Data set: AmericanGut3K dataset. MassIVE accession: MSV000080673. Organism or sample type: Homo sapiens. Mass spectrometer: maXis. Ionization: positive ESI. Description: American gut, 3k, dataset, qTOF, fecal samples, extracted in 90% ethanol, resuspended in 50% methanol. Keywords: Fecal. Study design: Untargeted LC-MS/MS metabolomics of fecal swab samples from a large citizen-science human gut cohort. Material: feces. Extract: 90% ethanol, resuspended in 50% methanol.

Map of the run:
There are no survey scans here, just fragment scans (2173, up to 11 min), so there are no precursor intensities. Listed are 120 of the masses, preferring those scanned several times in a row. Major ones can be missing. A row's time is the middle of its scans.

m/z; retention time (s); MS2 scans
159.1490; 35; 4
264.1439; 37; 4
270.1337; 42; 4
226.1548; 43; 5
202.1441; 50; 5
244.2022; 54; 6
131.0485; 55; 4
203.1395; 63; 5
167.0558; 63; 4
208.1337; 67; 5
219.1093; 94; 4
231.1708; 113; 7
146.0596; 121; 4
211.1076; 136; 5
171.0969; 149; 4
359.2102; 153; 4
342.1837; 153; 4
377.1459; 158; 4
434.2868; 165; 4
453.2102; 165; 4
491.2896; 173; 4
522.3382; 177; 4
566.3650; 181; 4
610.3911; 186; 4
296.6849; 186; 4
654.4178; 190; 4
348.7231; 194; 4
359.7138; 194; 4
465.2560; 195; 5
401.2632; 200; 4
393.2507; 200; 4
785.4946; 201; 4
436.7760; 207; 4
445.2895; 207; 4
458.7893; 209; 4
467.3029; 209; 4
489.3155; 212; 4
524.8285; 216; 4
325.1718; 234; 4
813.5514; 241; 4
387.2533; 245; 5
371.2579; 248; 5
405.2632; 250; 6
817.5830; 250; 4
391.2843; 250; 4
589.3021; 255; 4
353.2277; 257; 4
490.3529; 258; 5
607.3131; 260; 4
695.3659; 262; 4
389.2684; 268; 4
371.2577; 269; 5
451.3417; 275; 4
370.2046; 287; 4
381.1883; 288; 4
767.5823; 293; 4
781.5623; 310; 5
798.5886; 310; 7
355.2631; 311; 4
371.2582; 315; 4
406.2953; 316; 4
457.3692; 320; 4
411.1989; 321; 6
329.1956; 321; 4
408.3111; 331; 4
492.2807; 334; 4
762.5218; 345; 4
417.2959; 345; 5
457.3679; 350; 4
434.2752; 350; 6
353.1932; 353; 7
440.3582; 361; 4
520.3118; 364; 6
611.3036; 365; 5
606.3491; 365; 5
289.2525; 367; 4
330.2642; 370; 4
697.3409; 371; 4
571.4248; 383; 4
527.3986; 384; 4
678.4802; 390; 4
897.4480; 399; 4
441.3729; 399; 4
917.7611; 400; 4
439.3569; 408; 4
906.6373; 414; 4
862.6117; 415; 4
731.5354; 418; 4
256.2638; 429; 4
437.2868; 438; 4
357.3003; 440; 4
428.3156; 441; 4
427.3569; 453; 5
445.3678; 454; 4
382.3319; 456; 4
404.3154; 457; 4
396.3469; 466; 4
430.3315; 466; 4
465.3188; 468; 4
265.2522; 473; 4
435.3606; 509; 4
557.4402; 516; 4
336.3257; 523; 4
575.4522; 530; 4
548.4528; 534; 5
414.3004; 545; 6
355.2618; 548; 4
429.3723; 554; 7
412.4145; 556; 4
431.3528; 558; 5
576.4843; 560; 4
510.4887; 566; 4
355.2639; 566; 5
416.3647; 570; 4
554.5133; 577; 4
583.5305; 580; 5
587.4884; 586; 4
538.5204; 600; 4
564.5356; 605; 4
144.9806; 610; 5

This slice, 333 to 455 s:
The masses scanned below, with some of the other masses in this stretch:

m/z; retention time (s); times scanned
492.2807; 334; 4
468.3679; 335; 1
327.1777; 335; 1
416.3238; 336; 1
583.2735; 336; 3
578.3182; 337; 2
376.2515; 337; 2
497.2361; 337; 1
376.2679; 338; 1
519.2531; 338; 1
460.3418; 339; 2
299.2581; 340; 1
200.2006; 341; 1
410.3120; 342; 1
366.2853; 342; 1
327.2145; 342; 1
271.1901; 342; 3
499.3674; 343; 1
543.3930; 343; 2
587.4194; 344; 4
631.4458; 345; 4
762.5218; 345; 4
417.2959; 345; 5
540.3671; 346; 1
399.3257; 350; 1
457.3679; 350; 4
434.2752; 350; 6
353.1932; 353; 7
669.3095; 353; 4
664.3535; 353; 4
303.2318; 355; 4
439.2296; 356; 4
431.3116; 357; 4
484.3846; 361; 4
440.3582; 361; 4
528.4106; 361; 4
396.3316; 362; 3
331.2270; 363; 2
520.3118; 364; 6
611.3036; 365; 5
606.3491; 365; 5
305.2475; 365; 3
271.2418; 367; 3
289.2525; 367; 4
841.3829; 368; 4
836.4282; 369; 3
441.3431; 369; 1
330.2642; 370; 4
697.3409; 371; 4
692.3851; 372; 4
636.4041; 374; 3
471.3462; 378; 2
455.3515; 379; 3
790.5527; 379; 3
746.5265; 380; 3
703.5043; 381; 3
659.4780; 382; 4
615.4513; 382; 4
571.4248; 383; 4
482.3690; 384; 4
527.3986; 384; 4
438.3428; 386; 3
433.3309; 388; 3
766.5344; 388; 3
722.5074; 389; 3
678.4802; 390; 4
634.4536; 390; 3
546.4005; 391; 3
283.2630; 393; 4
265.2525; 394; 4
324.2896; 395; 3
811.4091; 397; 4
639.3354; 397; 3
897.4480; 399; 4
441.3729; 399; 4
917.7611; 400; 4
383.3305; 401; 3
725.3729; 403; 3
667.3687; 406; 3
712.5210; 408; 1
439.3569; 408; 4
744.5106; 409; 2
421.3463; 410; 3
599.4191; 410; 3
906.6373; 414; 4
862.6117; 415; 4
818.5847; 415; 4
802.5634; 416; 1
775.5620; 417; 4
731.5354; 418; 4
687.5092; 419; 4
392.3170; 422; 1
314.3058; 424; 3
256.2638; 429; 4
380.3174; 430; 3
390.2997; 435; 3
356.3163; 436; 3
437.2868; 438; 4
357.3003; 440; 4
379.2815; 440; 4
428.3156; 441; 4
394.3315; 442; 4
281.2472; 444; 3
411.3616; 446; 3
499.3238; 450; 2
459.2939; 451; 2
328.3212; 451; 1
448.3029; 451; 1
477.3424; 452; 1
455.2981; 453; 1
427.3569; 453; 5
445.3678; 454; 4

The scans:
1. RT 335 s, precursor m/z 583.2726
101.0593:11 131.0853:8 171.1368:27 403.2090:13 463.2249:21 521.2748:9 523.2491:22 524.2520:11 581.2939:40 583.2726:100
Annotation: Ion formula probably C27H44NaO12+.

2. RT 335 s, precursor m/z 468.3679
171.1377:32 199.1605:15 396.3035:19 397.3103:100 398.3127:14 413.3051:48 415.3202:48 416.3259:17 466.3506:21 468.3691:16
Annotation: Ion C27H50NO5+, likely [M+NH4]+ of C27H46O5; structure open. (p = 0.73). Likely class: Steroids and steroid derivatives.
Annotated peaks: 468.3691 C27H50NO5+ precursor; 415.3202 C27H43O3+ (2 H2O + NH3 lost); 397.3103 C27H41O2+; 171.1377 C10H19O2+
Candidates for C27H46O5 [M+NH4]+, with the chance of each: 1beta,3alpha,7alpha-trihydroxy-5beta-cholestan-26-oic acid, CC(CCCC(C)C1CCC2C3C(O)CC4CC(O)CC(O)C4(C)C3CCC12C)C(=O)O: 4%; 3alpha,7alpha,24-trihydroxy-5beta-cholestan-26-oic acid, CC(CCC(O)C(C)C(=O)O)C1CCC2C3C(O)CC4CC(O)CCC4(C)C3CCC12C: 4%; trihydroxycholestanoic acid, CC(CCCC(C)C1CCC2C3C(O)CC4CC(O)CCC4(C)C3CC(O)C12C)C(=O)O: 3%; other: 89%

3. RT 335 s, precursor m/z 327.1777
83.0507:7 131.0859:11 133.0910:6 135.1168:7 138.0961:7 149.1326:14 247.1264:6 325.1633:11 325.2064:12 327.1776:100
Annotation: Ion formula probably C15H28NaO6+. This ion alone may not settle the call.

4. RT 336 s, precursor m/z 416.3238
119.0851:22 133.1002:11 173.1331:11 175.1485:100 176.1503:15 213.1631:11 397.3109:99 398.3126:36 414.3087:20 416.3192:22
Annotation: By mass alone: 133.1002 C10H13+, 119.0851 C9H11+.

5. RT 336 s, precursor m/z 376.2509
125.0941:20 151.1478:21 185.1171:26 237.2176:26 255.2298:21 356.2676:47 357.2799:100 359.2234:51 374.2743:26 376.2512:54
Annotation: Ion formula probably C19H38NO4S+. A better scan would help confirm this. Much of the strong signal is not assigned to this ion.

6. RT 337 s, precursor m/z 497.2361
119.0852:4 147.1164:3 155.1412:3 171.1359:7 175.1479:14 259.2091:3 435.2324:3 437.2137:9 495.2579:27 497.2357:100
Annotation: Ion formula probably C23H38NaO10+. This ion alone may not settle the call.

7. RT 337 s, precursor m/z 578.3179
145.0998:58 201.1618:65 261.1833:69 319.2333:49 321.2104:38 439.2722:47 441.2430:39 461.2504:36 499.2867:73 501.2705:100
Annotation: Ion formula probably C27H48NO12+. A better scan would help confirm this.

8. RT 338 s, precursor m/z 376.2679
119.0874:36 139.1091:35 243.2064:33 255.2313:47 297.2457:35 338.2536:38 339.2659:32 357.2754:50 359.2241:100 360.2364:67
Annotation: Unassigned.

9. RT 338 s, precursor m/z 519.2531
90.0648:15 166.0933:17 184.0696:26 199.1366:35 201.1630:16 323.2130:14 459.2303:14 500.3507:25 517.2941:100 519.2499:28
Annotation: Neutral losses: C2H4O2 to 459.2303.

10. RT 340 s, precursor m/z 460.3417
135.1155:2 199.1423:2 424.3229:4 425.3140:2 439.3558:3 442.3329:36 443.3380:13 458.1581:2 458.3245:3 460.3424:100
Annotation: Ion C28H46NO4+, likely [M+H]+ of C28H45NO4; structure open.

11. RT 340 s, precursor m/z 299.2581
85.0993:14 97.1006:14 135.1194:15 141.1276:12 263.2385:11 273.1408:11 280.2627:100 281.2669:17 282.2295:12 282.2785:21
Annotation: Ion formula probably C18H35O3+. Much of the strong signal is not assigned to this ion.

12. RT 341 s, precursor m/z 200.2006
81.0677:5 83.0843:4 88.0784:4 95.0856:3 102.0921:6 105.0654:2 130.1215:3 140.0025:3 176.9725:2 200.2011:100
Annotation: Ion C12H26NO+, likely [M+H]+ of C12H25NO; structure open.

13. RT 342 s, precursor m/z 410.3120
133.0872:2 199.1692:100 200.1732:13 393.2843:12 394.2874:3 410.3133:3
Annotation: Ion C20H44NO7+, likely [M+NH4]+ of C20H40O7; structure open. (p = 0.99). Likely class: Fatty Acyls.
Annotated peaks: 410.3133 C20H44NO7+ precursor; 393.2843 C20H41O7+ (NH3 lost); 199.1692 C12H23O2+
Candidates for C20H40O7 [M+NH4]+, with the chance of each: CCCCCCCCCC(=O)OCCOCCOCCOCCOCCO: 41%; other: 59%

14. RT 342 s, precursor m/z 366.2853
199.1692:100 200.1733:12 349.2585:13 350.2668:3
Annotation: Ion C18H40NO6+, likely [M+NH4]+ of C18H36O6; structure open. (p = 0.99). Likely class: Fatty Acyls.
Annotated peaks: 349.2585 C18H37O6+ (NH3 lost); 199.1692 C12H23O2+
Candidates for C18H36O6 [M+NH4]+, with the chance of each: 2-[2-[2-(2-hydroxyethoxy)ethoxy]ethoxy]ethyl decanoate, CCCCCCCCCC(=O)OCCOCCOCCOCCO: 43%; other: 57%

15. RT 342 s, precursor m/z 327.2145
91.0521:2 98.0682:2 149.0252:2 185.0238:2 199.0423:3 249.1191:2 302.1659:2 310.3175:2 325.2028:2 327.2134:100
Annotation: Composition C16H32NaO5+; not identified further. This ion alone may not settle the call.

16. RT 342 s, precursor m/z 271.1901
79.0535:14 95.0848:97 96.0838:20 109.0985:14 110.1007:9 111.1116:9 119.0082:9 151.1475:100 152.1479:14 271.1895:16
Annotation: Composition C15H27O4+; not identified further. (p = 0.94).
Annotated peaks: 271.1895 C15H27O4+ precursor; 151.1475 C11H19+; 95.0848 C7H11+; 79.0535 C6H7+
Candidates for C15H26O4 [M+H]+, with the chance of each: CCOC(=O)C1(CCC(C)C)CCCC(C(=O)O)C1: 10%; methyl 2-acetyloxy-1-hexylcyclopentane-1-carboxylate, CCCCCCC1(C(=O)OC)CCCC1OC(C)=O: 5%; other: 85%

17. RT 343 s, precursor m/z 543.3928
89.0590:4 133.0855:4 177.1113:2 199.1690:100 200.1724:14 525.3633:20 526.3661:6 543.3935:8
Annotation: Ion formula probably C26H56NO10+. The selected precursor is its M+1 isotope peak. (p = 0.50)

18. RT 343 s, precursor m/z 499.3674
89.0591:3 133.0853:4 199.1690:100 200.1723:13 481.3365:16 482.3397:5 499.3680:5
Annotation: Ion formula probably C24H52NO9+. The selected precursor is its M+1 isotope peak. (p = 0.71)

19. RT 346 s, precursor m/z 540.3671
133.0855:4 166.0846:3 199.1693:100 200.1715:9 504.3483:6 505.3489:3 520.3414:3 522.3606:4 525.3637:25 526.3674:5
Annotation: Composition C33H50NO5+; not identified further. (p = 0.96). Likely class: Steroids and steroid derivatives.
Annotated peaks: 199.1693 C12H23O2+

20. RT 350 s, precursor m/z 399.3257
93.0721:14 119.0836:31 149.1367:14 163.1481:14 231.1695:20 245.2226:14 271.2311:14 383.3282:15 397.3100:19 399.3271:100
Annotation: By mass alone: 163.1481 C12H19+.

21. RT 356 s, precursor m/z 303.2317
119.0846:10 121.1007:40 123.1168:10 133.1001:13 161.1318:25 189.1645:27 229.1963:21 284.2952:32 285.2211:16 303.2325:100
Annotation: Composition C20H31O2+; not identified further. (p = 1.00).
Annotated peaks: 303.2325 C20H31O2+ precursor; 285.2211 C20H29O+ (H2O lost); 161.1318 C12H17+; 133.1001 C10H13+; 123.1168 C9H15+; 121.1007 C9H13+; 119.0846 C9H11+

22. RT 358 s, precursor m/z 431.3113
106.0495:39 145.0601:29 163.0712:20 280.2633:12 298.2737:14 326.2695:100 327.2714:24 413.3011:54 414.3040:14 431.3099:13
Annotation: Ion C22H43N2O6+, likely [M+H]+ of C22H42N2O6; structure open. (p = 0.99). Likely class: Carboxylic acids and derivatives.
Annotated peaks: 431.3099 C22H43N2O6+ precursor; 413.3011 C22H41N2O5+ (H2O lost); 326.2695 C19H36NO3+; 298.2737 C18H36NO2+; 280.2633 C18H34NO+; 163.0712 C5H11N2O4+; 145.0601 C5H9N2O3+; 106.0495 C3H8NO3+
Candidates for C22H42N2O6 [M+H]+, with the chance of each: N-3-hydroxy-13-methyl-hexadecanoyl glycyl-serine, CC(C)CCCCCCCCCCCC(O)CC(=O)NCC(=O)NC(CO)C(=O)O: 46%; CCCCCCCCCCCCCCC(O)CC(=O)NCC(=O)NC(CO)C(=O)O (in silico): 4%; other: 50%

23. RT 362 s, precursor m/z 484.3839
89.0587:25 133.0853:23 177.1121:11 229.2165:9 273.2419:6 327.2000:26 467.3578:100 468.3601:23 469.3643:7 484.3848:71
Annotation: Tentatively CCCCCCCCCCOCCOCCOCCOCCOCCOCCOCCO or a related isomer (C24H50O8, [M+NH4]+). (p = 0.58). Likely class: Organooxygen compounds.
Annotated peaks: 484.3848 C24H54NO8+ precursor; 467.3578 C24H51O8+ (NH3 lost); 327.2000 C14H31O8+; 229.2165 C14H29O2+; 177.1121 C8H17O4+; 133.0853 C6H13O3+; 89.0587 C4H9O2+

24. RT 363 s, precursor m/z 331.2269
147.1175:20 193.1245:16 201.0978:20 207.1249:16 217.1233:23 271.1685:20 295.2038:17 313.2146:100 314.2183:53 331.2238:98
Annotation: Neutral losses: H2O to 313.2146.

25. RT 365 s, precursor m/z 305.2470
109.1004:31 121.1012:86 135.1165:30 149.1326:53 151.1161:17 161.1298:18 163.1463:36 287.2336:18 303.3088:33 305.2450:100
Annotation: Composition C20H33O2+; not identified further.

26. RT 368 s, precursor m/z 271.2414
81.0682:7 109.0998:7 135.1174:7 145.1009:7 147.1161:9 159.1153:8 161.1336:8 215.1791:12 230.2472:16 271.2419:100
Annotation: Composition C20H31+; not identified further.

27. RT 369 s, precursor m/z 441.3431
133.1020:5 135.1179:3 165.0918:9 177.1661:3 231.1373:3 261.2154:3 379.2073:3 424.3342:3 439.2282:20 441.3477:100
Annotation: No annotation.

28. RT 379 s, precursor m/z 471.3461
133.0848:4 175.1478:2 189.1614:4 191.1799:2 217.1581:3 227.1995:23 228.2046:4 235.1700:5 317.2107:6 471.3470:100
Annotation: Composition C30H47O4+; not identified further. A better scan would help confirm this. (p = 0.96).
Annotated peaks: 471.3470 C30H47O4+ precursor; 317.2107 C20H29O3+; 227.1995 C14H27O2+; 217.1581 C15H21O+; 191.1799 C14H23+; 175.1478 C13H19+

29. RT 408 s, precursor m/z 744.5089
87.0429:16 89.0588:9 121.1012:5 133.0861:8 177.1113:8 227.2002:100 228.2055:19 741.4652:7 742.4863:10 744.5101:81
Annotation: Tentatively CCCCCCCCCCCC(=O)OCCOCCOCCOCCOCCOCCOCCOCCOCCOCCOCCOC(C)=O or a related isomer (C36H70O14, [M+NH4]+). (p = 0.67). Likely class: Fatty Acyls.
Annotated peaks: 744.5101 C36H74NO14+ precursor; 227.2002 C14H27O2+; 177.1113 C8H17O4+; 133.0861 C6H13O3+; 121.1012 C9H13+; 89.0588 C4H9O2+; 87.0429 C4H7O2+

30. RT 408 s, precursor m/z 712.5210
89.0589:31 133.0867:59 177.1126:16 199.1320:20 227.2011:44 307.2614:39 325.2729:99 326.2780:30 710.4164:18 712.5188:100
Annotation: Ion C36H74NO12+, likely [M+NH4]+ of C36H70O12; structure open. A better scan would help confirm this. (p = 0.72).
Annotated peaks: 712.5188 C36H74NO12+ precursor; 325.2729 C20H37O3+; 307.2614 C20H35O2+; 199.1320 C11H19O3+; 177.1126 C8H17O4+; 89.0589 C4H9O2+

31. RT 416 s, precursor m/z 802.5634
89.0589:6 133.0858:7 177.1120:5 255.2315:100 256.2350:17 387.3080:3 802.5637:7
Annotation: By mass alone: 133.0858 C6H13O3+, 89.0589 C4H9O2+.

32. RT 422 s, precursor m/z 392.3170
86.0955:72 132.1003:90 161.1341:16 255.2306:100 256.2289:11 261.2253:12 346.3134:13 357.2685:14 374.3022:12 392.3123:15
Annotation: Ion C24H42NO3+, likely [M+H]+ of C24H41NO3; structure open.

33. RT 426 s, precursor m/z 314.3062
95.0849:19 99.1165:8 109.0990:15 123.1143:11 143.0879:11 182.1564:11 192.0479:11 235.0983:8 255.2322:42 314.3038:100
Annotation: Composition C19H40NO2+; not identified further. A better scan would help confirm this.

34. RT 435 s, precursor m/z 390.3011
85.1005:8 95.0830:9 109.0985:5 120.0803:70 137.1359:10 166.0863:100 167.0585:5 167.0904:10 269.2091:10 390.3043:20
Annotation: [M+H]+ of C24H39NO3; probably Phe-C15:0, CCCCCCCCCCCCCCC(=O)NC(Cc1ccccc1)C(=O)O or a near isomer. (p = 0.81). Likely class: Carboxylic acids and derivatives.
Annotated peaks: 166.0863 C9H12NO2+; 120.0803 C8H10N+; 85.1005 C6H13+

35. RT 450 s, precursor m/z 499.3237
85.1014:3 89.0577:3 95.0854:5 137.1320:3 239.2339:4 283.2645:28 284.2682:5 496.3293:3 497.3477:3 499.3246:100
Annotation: By mass alone: 137.1320 C10H17+, 95.0854 C7H11+, 85.1014 C6H13+.

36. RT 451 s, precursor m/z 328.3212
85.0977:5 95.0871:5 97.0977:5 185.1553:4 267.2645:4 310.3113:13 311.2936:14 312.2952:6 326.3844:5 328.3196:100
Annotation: Composition C20H42NO2+; not identified further.

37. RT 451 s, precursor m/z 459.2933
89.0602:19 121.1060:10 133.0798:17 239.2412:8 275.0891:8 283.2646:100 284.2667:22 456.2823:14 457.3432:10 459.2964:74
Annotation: Ion formula probably C24H43O8+. A better scan would help confirm this.

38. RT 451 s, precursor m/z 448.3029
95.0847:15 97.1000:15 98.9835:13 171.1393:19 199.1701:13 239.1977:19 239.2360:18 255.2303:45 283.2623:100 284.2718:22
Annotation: Ion formula probably C24H43NNaO5+. This ion alone may not settle the call. (p = 0.89).
Annotated peaks: 283.2623 C18H35O2+; 255.2303 C16H31O2+; 239.2360 C16H31O+; 239.1977 C13H28NaO2+; 97.1000 C7H13+; 95.0847 C7H11+

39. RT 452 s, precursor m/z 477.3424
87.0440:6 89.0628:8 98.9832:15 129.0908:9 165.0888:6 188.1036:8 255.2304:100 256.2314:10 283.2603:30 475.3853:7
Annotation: By mass alone: 129.0908 C7H13O2+, 87.0440 C4H7O2+.

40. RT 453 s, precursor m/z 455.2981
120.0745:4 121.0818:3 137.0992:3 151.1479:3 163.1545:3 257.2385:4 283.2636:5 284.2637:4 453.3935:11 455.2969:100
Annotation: By mass alone: 163.1545 C6H19N4O+, 151.1479 C11H19+.

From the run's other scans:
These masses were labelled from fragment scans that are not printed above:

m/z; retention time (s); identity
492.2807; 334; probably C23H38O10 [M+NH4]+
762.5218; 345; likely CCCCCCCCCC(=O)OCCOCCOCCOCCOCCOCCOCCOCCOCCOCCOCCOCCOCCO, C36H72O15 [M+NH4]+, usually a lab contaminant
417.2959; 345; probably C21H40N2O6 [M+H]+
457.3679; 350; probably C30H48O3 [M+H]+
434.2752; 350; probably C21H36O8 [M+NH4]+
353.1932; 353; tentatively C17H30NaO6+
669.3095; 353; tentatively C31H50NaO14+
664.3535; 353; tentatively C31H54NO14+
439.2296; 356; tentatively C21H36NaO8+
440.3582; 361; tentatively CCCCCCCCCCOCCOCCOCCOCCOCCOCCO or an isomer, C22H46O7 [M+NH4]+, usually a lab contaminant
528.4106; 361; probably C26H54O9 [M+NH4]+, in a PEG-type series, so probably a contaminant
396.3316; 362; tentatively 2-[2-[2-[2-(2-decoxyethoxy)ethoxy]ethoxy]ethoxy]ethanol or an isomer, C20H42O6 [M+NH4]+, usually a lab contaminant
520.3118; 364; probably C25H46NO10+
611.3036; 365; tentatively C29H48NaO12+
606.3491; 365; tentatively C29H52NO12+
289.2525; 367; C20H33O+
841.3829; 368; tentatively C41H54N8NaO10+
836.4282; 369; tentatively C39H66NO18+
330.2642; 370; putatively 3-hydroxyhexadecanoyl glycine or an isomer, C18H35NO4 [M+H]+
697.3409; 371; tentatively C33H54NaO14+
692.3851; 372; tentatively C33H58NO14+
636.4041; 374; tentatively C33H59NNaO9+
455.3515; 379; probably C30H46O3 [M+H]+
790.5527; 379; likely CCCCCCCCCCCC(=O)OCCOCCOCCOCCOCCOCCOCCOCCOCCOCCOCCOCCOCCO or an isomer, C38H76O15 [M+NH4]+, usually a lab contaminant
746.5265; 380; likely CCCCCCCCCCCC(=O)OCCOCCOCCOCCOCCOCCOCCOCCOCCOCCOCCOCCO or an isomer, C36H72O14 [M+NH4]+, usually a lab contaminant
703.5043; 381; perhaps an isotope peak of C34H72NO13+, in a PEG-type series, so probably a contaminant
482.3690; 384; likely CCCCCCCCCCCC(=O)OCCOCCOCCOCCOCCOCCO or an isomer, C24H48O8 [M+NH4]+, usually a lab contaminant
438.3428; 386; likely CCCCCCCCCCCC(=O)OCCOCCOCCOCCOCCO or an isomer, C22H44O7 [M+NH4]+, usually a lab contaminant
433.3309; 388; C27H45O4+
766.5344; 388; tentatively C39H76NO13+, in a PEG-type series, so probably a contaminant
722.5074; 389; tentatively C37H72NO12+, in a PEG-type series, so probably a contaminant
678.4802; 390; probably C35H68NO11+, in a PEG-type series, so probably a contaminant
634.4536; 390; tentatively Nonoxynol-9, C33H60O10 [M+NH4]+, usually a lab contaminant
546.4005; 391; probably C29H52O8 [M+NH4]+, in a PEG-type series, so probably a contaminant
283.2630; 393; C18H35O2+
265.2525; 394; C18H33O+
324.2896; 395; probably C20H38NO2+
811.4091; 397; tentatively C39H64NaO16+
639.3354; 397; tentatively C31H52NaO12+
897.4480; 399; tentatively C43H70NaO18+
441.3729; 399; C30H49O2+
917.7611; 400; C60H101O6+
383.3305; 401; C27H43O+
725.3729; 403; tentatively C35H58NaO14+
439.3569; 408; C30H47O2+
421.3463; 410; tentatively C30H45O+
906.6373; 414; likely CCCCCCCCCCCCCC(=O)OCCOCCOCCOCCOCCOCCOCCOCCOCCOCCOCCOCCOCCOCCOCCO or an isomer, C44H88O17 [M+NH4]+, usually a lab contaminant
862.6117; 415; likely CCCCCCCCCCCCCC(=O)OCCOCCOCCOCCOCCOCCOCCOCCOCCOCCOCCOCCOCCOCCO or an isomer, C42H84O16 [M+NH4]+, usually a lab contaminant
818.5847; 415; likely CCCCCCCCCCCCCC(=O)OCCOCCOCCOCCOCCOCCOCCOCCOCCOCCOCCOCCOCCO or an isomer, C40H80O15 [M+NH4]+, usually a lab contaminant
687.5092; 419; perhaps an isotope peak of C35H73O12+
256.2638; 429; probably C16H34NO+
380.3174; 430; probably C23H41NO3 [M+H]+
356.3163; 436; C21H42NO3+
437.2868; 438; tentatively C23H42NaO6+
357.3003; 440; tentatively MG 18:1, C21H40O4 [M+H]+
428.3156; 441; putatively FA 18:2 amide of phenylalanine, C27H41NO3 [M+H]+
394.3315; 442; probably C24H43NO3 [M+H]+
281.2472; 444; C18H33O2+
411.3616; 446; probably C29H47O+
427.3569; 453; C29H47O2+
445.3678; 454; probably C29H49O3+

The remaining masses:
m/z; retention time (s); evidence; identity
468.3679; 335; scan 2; probably C27H46O5 [M+NH4]+
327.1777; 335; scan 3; tentatively C15H28NaO6+
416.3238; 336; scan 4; no label
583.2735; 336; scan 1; tentatively C27H44NaO12+
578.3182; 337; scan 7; tentatively C27H48NO12+
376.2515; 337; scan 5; tentatively C19H38NO4S+ (the spectrum may be mixed)
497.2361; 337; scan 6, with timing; probably [M+Na]+ of the molecule that gives 492.2807 (C23H38O10)
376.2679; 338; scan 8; no label
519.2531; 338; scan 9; no label
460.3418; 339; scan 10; probably C28H45NO4 [M+H]+
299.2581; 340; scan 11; tentatively C18H35O3+ (the spectrum may be mixed)
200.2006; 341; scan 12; probably C12H25NO [M+H]+
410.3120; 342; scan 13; probably C20H40O7 [M+NH4]+
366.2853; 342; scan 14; probably C18H36O6 [M+NH4]+
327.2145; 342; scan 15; probably C16H32NaO5+
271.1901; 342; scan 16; C15H27O4+
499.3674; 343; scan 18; perhaps an isotope peak of C24H52NO9+, in a PEG-type series, so probably a contaminant
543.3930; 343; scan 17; perhaps an isotope peak of C26H56NO10+, in a PEG-type series, so probably a contaminant
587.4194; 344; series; likely an ethoxylated polymer, in a series 44.026 Da apart in neutral mass
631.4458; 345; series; likely an ethoxylated polymer, in a series 44.026 Da apart in neutral mass
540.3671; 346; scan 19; C33H50NO5+
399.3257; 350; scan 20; no label
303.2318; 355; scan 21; C20H31O2+
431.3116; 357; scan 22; probably C22H42N2O6 [M+H]+
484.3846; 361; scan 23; tentatively CCCCCCCCCCOCCOCCOCCOCCOCCOCCOCCO or an isomer, C24H50O8 [M+NH4]+, usually a lab contaminant
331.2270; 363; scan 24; no label
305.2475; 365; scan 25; probably C20H33O2+
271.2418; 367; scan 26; probably C20H31+
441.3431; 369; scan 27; no label
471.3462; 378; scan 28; probably C30H47O4+
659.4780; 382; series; likely an ethoxylated polymer, in a series 44.026 Da apart in neutral mass
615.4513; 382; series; likely an ethoxylated polymer, in a series 44.026 Da apart in neutral mass
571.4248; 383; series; likely an ethoxylated polymer, in a series 44.026 Da apart in neutral mass
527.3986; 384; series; likely an ethoxylated polymer, in a series 44.026 Da apart in neutral mass
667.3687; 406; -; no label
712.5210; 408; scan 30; probably C36H70O12 [M+NH4]+
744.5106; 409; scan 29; tentatively CCCCCCCCCCCC(=O)OCCOCCOCCOCCOCCOCCOCCOCCOCCOCCOCCOC(C)=O or an isomer, C36H70O14 [M+NH4]+, usually a lab contaminant
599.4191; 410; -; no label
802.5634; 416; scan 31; no label
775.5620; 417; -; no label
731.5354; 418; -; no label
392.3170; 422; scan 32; probably C24H41NO3 [M+H]+
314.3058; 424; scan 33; probably C19H40NO2+
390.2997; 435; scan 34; likely Phe-C15:0 or an isomer, C24H39NO3 [M+H]+
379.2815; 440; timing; probably [M+Na]+ of the molecule that gives 357.3003 (tentatively MG 18:1)
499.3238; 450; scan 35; no label
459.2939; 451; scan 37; tentatively C24H43O8+
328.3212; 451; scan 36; probably C20H42NO2+
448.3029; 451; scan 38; tentatively C24H43NNaO5+
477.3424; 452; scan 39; no label
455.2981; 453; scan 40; no label

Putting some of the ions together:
- At 334 s, 2 masses probably come from one molecule, C23H38O10: 492.2807 [M+NH4]+ and 497.2361 [M+Na]+.
- At 440 s, 2 masses probably come from one molecule, tentatively MG 18:1 (C21H40O4): 357.3003 [M+H]+ and 379.2815 [M+Na]+.